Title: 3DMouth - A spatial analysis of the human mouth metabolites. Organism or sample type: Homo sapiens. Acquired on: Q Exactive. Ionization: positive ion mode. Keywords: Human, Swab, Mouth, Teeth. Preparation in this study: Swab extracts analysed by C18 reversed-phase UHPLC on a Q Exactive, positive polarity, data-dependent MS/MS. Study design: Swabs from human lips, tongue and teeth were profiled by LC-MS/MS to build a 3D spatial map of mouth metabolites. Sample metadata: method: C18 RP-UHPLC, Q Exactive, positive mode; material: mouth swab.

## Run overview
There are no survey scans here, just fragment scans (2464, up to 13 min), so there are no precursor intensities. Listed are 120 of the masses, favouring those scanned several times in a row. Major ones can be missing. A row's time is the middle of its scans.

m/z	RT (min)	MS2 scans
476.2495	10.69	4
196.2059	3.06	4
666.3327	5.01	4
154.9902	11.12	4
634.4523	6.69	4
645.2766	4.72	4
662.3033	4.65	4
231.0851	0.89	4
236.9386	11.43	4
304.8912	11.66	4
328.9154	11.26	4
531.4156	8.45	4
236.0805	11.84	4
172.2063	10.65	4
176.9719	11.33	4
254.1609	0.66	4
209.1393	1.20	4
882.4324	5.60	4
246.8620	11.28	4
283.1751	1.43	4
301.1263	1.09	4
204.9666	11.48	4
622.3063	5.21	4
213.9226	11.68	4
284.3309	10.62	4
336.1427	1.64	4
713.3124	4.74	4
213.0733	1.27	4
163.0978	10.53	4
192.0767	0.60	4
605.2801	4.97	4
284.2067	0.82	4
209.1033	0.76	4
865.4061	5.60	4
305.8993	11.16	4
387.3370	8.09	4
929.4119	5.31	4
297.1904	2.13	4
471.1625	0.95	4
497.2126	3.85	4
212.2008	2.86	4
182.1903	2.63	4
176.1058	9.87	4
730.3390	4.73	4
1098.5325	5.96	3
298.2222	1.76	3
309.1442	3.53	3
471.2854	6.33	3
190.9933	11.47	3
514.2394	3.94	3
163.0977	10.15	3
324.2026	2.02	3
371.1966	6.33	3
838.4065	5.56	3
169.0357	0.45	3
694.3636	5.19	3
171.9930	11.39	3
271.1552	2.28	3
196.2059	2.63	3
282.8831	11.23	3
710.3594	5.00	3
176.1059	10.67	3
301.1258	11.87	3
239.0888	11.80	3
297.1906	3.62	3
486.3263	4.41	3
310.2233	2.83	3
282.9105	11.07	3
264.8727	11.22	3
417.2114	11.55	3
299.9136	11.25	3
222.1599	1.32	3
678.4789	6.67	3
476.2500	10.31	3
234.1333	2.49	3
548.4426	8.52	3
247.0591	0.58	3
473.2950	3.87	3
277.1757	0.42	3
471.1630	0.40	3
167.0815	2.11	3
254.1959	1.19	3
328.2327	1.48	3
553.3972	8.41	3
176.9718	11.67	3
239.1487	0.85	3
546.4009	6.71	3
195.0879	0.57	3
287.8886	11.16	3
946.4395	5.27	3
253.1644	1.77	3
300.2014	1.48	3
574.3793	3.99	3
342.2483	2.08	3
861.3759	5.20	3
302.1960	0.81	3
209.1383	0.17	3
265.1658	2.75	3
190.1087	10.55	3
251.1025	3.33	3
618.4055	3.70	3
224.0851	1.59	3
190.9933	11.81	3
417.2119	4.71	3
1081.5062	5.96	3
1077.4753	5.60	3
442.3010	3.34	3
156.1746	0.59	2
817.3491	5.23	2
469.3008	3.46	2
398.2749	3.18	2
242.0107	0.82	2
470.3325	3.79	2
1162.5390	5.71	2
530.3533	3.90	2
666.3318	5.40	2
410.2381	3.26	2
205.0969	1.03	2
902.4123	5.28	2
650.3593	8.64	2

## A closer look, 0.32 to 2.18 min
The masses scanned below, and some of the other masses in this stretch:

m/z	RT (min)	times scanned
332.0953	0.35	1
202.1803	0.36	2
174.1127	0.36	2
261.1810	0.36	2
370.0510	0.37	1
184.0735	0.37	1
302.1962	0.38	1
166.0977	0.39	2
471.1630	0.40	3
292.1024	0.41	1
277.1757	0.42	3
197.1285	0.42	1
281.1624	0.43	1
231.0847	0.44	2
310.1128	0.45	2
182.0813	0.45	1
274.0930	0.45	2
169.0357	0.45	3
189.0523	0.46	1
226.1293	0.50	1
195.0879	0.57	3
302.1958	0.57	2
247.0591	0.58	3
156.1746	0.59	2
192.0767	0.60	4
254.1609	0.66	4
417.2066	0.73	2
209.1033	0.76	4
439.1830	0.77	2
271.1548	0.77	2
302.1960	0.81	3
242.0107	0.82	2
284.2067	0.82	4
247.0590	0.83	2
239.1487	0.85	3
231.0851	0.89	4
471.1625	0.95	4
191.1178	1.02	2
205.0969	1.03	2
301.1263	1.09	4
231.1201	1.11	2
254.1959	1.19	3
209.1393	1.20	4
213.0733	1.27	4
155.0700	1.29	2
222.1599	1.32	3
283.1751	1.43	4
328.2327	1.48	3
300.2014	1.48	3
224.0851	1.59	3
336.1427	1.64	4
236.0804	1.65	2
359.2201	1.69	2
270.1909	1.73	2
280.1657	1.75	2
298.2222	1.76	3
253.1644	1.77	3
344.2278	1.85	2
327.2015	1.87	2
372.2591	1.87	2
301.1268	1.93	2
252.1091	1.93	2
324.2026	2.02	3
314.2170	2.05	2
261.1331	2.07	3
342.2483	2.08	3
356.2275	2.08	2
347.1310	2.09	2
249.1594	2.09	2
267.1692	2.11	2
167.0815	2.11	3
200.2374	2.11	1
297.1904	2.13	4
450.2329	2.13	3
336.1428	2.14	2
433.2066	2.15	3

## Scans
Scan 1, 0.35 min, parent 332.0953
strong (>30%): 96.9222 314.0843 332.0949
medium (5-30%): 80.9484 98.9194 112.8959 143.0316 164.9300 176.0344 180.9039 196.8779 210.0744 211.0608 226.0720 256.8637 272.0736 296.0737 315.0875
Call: Likely formula C11H19NO9 ([M+Na]+, ion C11H19NNaO9+).

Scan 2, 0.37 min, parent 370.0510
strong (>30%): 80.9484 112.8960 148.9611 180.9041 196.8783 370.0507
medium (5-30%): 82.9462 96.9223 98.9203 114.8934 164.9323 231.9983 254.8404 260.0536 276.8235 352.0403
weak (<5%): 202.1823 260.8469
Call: The ion is C10H14N5NaO7P+. Another ion of the same compound would help confirm this. Some main peaks are unassigned, so the spectrum may be mixed.

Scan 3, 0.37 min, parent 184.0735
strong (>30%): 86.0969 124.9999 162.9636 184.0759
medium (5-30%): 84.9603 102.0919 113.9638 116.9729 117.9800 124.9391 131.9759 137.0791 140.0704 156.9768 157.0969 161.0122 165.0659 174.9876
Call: Ion formula probably C5H15NO4P+. Some main peaks are unassigned, so the spectrum may be mixed.

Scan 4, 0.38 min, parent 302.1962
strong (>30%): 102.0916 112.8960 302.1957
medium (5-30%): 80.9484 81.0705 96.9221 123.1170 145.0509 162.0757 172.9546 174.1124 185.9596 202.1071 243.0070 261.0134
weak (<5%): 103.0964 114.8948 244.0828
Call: Likely formula C15H27NO5 ([M+H]+, ion C15H28NO5+).

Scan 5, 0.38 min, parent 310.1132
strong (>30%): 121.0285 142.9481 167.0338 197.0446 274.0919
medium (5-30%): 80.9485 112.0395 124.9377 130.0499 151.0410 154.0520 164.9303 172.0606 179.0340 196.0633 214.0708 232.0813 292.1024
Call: [M+H]+ of C11H19NO9; best candidate, uncertain: N-acetylneuraminate, CC(=O)NC1C(O)CC(O)(C(=O)O)OC1C(O)C(O)CO. Estimated probability 0.59. Class: Organooxygen compounds.
Peak formulas, by exact mass:
  292.1024: C11H18NO8+ loss of H2O
  274.0919: C11H16NO7+ loss of 2 H2O
  232.0813: C9H14NO6+ loss of C2H6O3
  214.0708: C9H12NO5+
  197.0446: C9H9O5+
  196.0633: C9H10NO4+
  179.0340: C9H7O4+
  172.0606: C7H10NO4+
  167.0338: C8H7O4+
  154.0520: C7H8NO3+
  151.0410: C8H7O3+
  130.0499: C5H8NO3+
  121.0285: C7H5O2+
  112.0395: C5H6NO2+
Candidates for C11H19NO9 [M+H]+, with the chance of each:
  N-acetylneuraminate, CC(=O)NC1C(O)CC(O)(C(=O)O)OC1C(O)C(O)CO 0.59
  Aceneuramic acid, CC(=O)NC(C(O)CC(=O)C(=O)O)C(O)C(O)C(O)CO 0.08
  CC(=O)NC(C(O)C(O)CO)C1OC(O)(C(=O)O)CC1O 0.04
  CC(=O)NC1C(O)CC2(OC1C(O)C(O)CO)OC2(O)O 0.03
  something else 0.26

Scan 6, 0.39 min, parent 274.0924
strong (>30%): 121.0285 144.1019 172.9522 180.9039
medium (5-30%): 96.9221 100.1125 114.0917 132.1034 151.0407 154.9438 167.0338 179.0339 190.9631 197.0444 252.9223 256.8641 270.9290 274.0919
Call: Ion formula probably C11H16NO7+. Estimated probability 0.88.
Peak formulas, by exact mass:
  274.0919: precursor
  197.0444: C9H9O5+ loss of C2H7NO2
  179.0339: C9H7O4+
  167.0338: C8H7O4+
  151.0407: C8H7O3+
  144.1019: C7H14NO2+
  121.0285: C7H5O2+
  114.0917: C6H12NO+
Candidates, with the chance of each:
  5-N-Acetyl-2-deoxy-2,3-didehydro-neuraminic acid, CC(=O)NC1C(O)C=C(C(=O)O)OC1C(O)C(O)CO as [M+H-H2O]+ 0.08
  N-acetylneuraminate, CC(=O)NC1C(O)CC(O)(C(=O)O)OC1C(O)C(O)CO as [M+H-2H2O]+ 0.06
  something else 0.86

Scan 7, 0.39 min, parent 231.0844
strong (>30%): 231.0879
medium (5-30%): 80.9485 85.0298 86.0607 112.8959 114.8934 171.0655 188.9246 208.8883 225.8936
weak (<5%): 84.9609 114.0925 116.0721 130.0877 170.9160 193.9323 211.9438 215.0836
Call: Losses from the precursor: C2H4O2 to 171.0655. Fragments with one fitting formula: 86.0607 C4H8NO+.

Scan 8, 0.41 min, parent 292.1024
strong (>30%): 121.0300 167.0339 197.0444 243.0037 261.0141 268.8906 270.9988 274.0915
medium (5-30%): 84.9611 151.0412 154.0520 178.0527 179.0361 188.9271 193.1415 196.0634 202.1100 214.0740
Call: Likely formula C11H17NO8 ([M+H]+, ion C11H18NO8+). Estimated probability 0.89.
Peak formulas, by exact mass:
  274.0915: C11H16NO7+ loss of H2O
  214.0740: C9H12NO5+ loss of C2H6O3
  202.1100: C9H16NO4+ loss of C2H2O4
  197.0444: C9H9O5+
  179.0361: C9H7O4+
  167.0339: C8H7O4+
  154.0520: C7H8NO3+
  121.0300: C7H5O2+

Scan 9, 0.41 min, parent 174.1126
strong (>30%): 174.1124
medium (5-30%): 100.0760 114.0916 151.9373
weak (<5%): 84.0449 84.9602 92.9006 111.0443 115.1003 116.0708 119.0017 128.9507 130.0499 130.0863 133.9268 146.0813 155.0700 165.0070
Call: Likely formula C8H15NO3 ([M+H]+, ion C8H16NO3+). Estimated probability 0.86.
Peak formulas, by exact mass:
  174.1124: precursor
  146.0813: C6H12NO3+ loss of C2H4
  130.0863: C6H12NO2+ loss of C2H4O
  130.0499: C5H8NO3+ loss of C3H8
  116.0708: C5H10NO2+ loss of C3H6O
  114.0916: C6H12NO+ loss of C2H4O2
  111.0443: C6H7O2+
  100.0760: C5H10NO+ loss of C3H6O2
  84.0449: C4H6NO+ loss of C4H10O2

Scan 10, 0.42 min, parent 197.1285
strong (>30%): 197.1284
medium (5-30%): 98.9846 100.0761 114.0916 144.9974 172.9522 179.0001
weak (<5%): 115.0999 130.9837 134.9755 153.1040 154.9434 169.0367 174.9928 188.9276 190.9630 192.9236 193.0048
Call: Ion formula probably C10H17N2O2+.

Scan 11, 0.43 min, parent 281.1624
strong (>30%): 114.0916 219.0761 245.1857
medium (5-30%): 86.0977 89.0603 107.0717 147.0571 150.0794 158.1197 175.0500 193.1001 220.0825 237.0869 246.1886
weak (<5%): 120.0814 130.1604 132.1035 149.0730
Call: Losses from the precursor: HCl to 245.1857. Fragments with one fitting formula: 158.1197 C8H16NO2+, 89.0603 C4H9O2+, 86.0977 C5H12N+.

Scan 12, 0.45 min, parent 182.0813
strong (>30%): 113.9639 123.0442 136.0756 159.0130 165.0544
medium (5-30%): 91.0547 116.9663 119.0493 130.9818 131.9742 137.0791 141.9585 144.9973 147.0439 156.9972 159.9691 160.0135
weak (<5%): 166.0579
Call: The ion is C9H12NO3+. This scan alone may not settle the call. Some main peaks are unassigned, so the spectrum may be mixed.

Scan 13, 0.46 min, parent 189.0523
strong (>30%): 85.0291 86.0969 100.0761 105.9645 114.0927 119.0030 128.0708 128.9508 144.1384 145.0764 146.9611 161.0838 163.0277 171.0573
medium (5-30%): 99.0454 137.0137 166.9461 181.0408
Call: Not annotated.

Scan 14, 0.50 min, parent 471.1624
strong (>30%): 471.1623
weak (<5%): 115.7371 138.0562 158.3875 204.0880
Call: The ion is C20H32KO10+. Another ion of the same compound would help confirm this.

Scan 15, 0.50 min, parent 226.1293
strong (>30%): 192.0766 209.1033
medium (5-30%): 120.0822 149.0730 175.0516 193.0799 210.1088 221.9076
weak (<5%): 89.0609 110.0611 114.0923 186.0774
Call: Ion formula probably C9H16N5O2+. Some main peaks are unassigned, so the spectrum may be mixed.

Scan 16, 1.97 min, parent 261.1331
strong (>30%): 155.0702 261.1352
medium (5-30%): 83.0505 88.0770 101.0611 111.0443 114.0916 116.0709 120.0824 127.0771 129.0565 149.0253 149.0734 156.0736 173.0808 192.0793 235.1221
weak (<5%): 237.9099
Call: Reads as magnesium adduct ion (MgC12H19N3O2+). Estimated probability 0.65.

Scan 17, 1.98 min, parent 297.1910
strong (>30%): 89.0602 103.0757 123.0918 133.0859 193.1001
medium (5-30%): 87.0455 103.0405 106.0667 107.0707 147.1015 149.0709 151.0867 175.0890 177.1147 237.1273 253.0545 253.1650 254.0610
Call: Tentatively hexaethylene glycol monomethyl ether, COCCOCCOCCOCCOCCOCCO or a related isomer (C13H28O7, [M+H]+). Estimated probability 0.50.
Peak formulas, by exact mass:
  253.1650: C11H25O6+ loss of C2H4O
  177.1147: C8H17O4+
  147.1015: C7H15O3+
  107.0707: C4H11O3+
  103.0757: C5H11O2+
  103.0405: C4H7O3+
  89.0602: C4H9O2+
  87.0455: C4H7O2+
Candidates for C13H28O7 [M+H]+, with the chance of each:
  hexaethylene glycol monomethyl ether, COCCOCCOCCOCCOCCOCCO 0.39
  something else 0.61

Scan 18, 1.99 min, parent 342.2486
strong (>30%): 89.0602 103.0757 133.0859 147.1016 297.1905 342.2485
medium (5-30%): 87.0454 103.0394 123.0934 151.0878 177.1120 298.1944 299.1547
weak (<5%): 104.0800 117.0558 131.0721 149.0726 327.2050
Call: Likely formula C15H32O7 ([M+NH4]+, ion C15H36NO7+). This scan alone may not settle the call. Estimated probability 0.73.
Peak formulas, by exact mass:
  342.2485: precursor
  297.1905: C13H29O7+ loss of C2H7N
  177.1120: C8H17O4+
  147.1016: C7H15O3+
  103.0757: C5H11O2+
  103.0394: C4H7O3+
  89.0602: C4H9O2+
  87.0454: C4H7O2+
Candidates for C15H32O7 [M+NH4]+, with the chance of each:
  CC(C)OCCOCCOCCOCCOCCOCCO 0.10
  CCCOCCOCCOCCOCCOCCOCCO 0.03
  something else 0.87

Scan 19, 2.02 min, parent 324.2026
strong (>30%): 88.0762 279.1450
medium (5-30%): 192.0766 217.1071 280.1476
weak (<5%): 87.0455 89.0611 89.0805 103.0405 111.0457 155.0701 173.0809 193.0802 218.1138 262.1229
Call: The ion is C14H30NO7+. This scan alone may not settle the call. Estimated probability 0.93.
Peak formulas, by exact mass:
  279.1450: C12H23O7+ loss of C2H7N

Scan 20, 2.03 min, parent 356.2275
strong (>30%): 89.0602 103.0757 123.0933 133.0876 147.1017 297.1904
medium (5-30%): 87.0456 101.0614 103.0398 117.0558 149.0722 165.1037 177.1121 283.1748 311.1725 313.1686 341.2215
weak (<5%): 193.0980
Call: Ranked ion formulas (unconfirmed): C15H34NO8+ 0.47. Fragments with one fitting formula: 123.0933 C7H11N2+, 89.0602 C4H9O2+, 87.0456 C4H7O2+.

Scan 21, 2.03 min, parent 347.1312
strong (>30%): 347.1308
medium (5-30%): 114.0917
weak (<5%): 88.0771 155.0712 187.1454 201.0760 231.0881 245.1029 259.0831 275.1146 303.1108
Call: Ion formula probably C14H20N4NaO5+. Another ion of the same compound would help confirm this. Estimated probability 0.81.
Peak formulas, by exact mass:
  347.1308: precursor
  114.0917: C6H12NO+
  88.0771: C4H10NO+

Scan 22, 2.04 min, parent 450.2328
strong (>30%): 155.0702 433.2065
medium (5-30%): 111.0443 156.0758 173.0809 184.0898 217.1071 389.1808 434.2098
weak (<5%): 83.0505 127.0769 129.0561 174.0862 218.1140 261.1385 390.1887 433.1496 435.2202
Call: Likely 1,4,7,14,17,20-hexaoxacyclohexacosane-8,13,21,26-tetrone, O=C1CCCCC(=O)OCCOCCOC(=O)CCCCC(=O)OCCOCCO1 (C20H32O10, [M+NH4]+). Estimated probability 0.74. Class: Carboxylic acids and derivatives.
Peak formulas, by exact mass:
  433.2065: C20H33O10+ loss of NH3
  389.1808: C18H29O9+ loss of C2H7NO
  217.1071: C10H17O5+
  111.0443: C6H7O2+
  83.0505: C5H7O+
Candidates for C20H32O10 [M+NH4]+, with the chance of each:
  1,4,7,14,17,20-hexaoxacyclohexacosane-8,13,21,26-tetrone, O=C1CCCCC(=O)OCCOCCOC(=O)CCCCC(=O)OCCOCCO1 0.74
  something else 0.26

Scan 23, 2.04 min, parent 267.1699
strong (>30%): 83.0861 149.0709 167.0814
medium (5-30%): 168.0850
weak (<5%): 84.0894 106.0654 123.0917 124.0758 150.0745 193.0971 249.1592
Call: Ion formula probably C14H23N2O3+. Estimated probability 0.86.
Peak formulas, by exact mass:
  167.0814: C8H11N2O2+
  149.0709: C8H9N2O+
  106.0654: C7H8N+
  83.0861: C6H11+

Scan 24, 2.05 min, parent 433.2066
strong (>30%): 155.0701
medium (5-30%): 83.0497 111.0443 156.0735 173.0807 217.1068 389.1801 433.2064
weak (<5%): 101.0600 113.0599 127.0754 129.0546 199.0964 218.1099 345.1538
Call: [M+H]+ of C20H32O10; best candidate, uncertain: 1,4,7,14,17,20-hexaoxacyclohexacosane-8,13,21,26-tetrone, O=C1CCCCC(=O)OCCOCCOC(=O)CCCCC(=O)OCCOCCO1. Estimated probability 0.67. Class: Carboxylic acids and derivatives.
Peak formulas, by exact mass:
  433.2064: precursor
  389.1801: C18H29O9+ loss of C2H4O
  217.1068: C10H17O5+
  129.0546: C6H9O3+
  127.0754: C7H11O2+
  111.0443: C6H7O2+
  83.0497: C5H7O+
Candidates for C20H32O10 [M+H]+, with the chance of each:
  1,4,7,14,17,20-hexaoxacyclohexacosane-8,13,21,26-tetrone, O=C1CCCCC(=O)OCCOCCOC(=O)CCCCC(=O)OCCOCCO1 0.67
  something else 0.33

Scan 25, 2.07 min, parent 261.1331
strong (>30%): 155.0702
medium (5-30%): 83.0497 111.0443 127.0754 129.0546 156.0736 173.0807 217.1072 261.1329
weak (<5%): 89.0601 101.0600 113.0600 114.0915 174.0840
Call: Reads as magnesium adduct ion (MgC12H19N3O2+). Estimated probability 0.65.

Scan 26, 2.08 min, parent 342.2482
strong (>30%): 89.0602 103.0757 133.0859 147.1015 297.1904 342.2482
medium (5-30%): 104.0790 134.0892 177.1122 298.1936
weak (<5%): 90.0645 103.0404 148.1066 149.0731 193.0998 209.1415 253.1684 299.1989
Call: Likely formula C15H32O7 ([M+NH4]+, ion C15H36NO7+). This scan alone may not settle the call. Estimated probability 0.74.
Peak formulas, by exact mass:
  342.2482: precursor
  297.1904: C13H29O7+ loss of C2H7N
  177.1122: C8H17O4+
  147.1015: C7H15O3+
  103.0757: C5H11O2+
  89.0602: C4H9O2+

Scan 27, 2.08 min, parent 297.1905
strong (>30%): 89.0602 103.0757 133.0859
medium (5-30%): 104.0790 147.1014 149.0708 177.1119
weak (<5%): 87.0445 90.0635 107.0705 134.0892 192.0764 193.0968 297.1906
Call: Tentatively hexaethylene glycol monomethyl ether, COCCOCCOCCOCCOCCOCCO or a related isomer (C13H28O7, [M+H]+). Estimated probability 0.52. Class: Organooxygen compounds.
Peak formulas, by exact mass:
  297.1906: precursor
  177.1119: C8H17O4+
  147.1014: C7H15O3+
  103.0757: C5H11O2+
  89.0602: C4H9O2+
Candidates for C13H28O7 [M+H]+, with the chance of each:
  hexaethylene glycol monomethyl ether, COCCOCCOCCOCCOCCOCCO 0.45
  something else 0.55

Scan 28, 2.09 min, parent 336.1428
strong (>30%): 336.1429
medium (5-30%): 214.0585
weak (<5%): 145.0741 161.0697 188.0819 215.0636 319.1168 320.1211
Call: Likely formula C16H19N5O2 ([M+Na]+, ion C16H19N5NaO2+). Estimated probability 0.82.
Peak formulas, by exact mass:
  336.1429: precursor
  319.1168: C16H16N4NaO2+ loss of NH3
  214.0585: C9H9N3NaO2+

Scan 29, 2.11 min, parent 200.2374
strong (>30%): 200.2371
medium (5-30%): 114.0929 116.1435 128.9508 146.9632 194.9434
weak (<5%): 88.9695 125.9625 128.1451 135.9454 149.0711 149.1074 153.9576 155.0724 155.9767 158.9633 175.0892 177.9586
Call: Ion formula probably C13H30N+.

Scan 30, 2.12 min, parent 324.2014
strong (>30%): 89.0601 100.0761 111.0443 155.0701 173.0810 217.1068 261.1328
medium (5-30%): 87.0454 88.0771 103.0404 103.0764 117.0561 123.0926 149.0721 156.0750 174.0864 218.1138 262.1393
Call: The ion is C14H30NO7+. Estimated probability 0.95.
Peak formulas, by exact mass:
  261.1328: C12H21O6+
  117.0561: C5H9O3+
  111.0443: C6H7O2+
  103.0764: C5H11O2+
  103.0404: C4H7O3+
  89.0601: C4H9O2+
  87.0454: C4H7O2+

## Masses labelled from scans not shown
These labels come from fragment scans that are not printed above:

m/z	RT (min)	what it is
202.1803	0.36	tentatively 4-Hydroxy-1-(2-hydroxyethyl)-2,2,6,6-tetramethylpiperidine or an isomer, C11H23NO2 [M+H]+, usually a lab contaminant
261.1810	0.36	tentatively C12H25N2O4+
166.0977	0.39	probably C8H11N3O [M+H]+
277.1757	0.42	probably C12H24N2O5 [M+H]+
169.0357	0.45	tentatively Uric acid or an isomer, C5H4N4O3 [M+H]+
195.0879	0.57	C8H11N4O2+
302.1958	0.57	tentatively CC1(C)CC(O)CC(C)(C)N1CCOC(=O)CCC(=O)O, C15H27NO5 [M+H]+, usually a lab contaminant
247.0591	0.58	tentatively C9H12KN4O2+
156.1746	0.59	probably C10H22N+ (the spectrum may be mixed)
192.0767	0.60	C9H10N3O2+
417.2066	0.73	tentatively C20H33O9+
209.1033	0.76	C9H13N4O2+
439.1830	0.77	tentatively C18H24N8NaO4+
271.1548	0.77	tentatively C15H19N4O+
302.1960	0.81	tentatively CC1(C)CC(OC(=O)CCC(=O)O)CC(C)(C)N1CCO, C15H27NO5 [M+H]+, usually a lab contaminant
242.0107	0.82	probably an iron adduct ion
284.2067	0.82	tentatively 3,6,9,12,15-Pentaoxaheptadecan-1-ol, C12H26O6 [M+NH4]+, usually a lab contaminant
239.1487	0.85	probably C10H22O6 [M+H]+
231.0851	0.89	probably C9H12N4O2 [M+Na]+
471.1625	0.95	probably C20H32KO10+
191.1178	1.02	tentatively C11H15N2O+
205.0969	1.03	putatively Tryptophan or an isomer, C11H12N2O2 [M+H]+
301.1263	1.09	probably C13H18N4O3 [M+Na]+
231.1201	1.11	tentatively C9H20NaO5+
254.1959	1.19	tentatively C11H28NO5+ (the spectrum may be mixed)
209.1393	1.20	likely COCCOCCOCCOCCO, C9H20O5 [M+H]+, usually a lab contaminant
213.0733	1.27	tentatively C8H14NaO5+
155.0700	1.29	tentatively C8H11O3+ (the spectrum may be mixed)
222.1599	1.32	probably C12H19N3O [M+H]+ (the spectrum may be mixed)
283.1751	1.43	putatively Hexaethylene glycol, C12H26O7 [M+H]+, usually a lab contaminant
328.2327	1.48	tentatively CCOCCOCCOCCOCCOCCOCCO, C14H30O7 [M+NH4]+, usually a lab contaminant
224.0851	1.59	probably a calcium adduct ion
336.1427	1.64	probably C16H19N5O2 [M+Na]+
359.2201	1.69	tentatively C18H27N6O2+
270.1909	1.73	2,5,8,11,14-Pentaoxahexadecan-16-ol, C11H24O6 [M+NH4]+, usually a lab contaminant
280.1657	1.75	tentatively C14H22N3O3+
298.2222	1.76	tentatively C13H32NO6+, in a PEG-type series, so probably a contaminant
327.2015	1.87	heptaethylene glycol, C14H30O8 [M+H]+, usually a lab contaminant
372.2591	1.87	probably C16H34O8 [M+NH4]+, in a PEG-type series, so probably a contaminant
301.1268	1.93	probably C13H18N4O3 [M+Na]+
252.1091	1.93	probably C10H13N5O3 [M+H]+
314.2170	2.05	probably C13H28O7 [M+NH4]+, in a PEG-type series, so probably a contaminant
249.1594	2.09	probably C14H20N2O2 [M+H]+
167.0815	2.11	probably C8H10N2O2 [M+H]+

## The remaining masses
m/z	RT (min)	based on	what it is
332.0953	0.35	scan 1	probably C11H19NO9 [M+Na]+
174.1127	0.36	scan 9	probably C8H15NO3 [M+H]+
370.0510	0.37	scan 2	probably C10H14N5NaO7P+ (the spectrum may be mixed)
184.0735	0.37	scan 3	tentatively C5H15NO4P+ (the spectrum may be mixed)
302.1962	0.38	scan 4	probably C15H27NO5 [M+H]+
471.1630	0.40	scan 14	probably C20H32KO10+
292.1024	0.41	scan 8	probably C11H17NO8 [M+H]+
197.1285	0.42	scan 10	tentatively C10H17N2O2+
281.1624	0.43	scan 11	no label
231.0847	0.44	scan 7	no label
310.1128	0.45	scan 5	tentatively N-acetylneuraminate, C11H19NO9 [M+H]+
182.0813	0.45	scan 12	probably C9H12NO3+ (the spectrum may be mixed)
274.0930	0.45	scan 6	tentatively C11H16NO7+
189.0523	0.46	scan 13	no label
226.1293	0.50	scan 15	tentatively C9H16N5O2+ (the spectrum may be mixed)
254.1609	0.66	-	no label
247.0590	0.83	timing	probably [M+K]+ of the molecule that gives 231.0851 (C9H12N4O2)
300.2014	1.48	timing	probably [M+NH4]+ of the molecule that gives 283.1751 (putatively Hexaethylene glycol), usually a lab contaminant
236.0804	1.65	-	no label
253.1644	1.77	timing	probably [M+H]+ of the molecule that gives 270.1909 (2,5,8,11,14-Pentaoxahexadecan-16-ol), usually a lab contaminant
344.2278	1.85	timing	probably [M+NH4]+ of the molecule that gives 327.2015 (heptaethylene glycol), usually a lab contaminant
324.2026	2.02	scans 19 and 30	probably C14H30NO7+
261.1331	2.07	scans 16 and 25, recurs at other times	probably a magnesium adduct ion (perhaps background, or a peak's tail)
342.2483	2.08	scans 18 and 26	probably C15H32O7 [M+NH4]+, in a PEG-type series, so probably a contaminant
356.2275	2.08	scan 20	no label
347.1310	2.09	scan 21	tentatively C14H20N4NaO5+
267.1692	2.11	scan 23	tentatively C14H23N2O3+
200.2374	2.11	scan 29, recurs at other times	tentatively C13H30N+ (perhaps background, or a peak's tail)
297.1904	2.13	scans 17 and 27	tentatively hexaethylene glycol monomethyl ether or an isomer, C13H28O7 [M+H]+, usually a lab contaminant
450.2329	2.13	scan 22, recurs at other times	likely 1,4,7,14,17,20-hexaoxacyclohexacosane-8,13,21,26-tetrone, C20H32O10 [M+NH4]+, usually a lab contaminant (perhaps background, or a peak's tail)
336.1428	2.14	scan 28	probably C16H19N5O2 [M+Na]+
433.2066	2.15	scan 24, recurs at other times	tentatively 1,4,7,14,17,20-hexaoxacyclohexacosane-8,13,21,26-tetrone, C20H32O10 [M+H]+, usually a lab contaminant (perhaps background, or a peak's tail)

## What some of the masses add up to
- At 0.89 min, 2 masses probably come from one molecule, C9H12N4O2: 231.0851 [M+Na]+ and 247.0590 [M+K]+.
- At 1.43 min, 2 masses probably come from one molecule, putatively Hexaethylene glycol (C12H26O7), usually a lab contaminant: 283.1751 [M+H]+ and 300.2014 [M+NH4]+.
- At 1.73 min, 2 masses probably come from one molecule, 2,5,8,11,14-Pentaoxahexadecan-16-ol (C11H24O6), usually a lab contaminant: 270.1909 [M+NH4]+ and 253.1644 [M+H]+.
- At 1.87 min, 2 masses probably come from one molecule, heptaethylene glycol (C14H30O8), usually a lab contaminant: 327.2015 [M+H]+ and 344.2278 [M+NH4]+.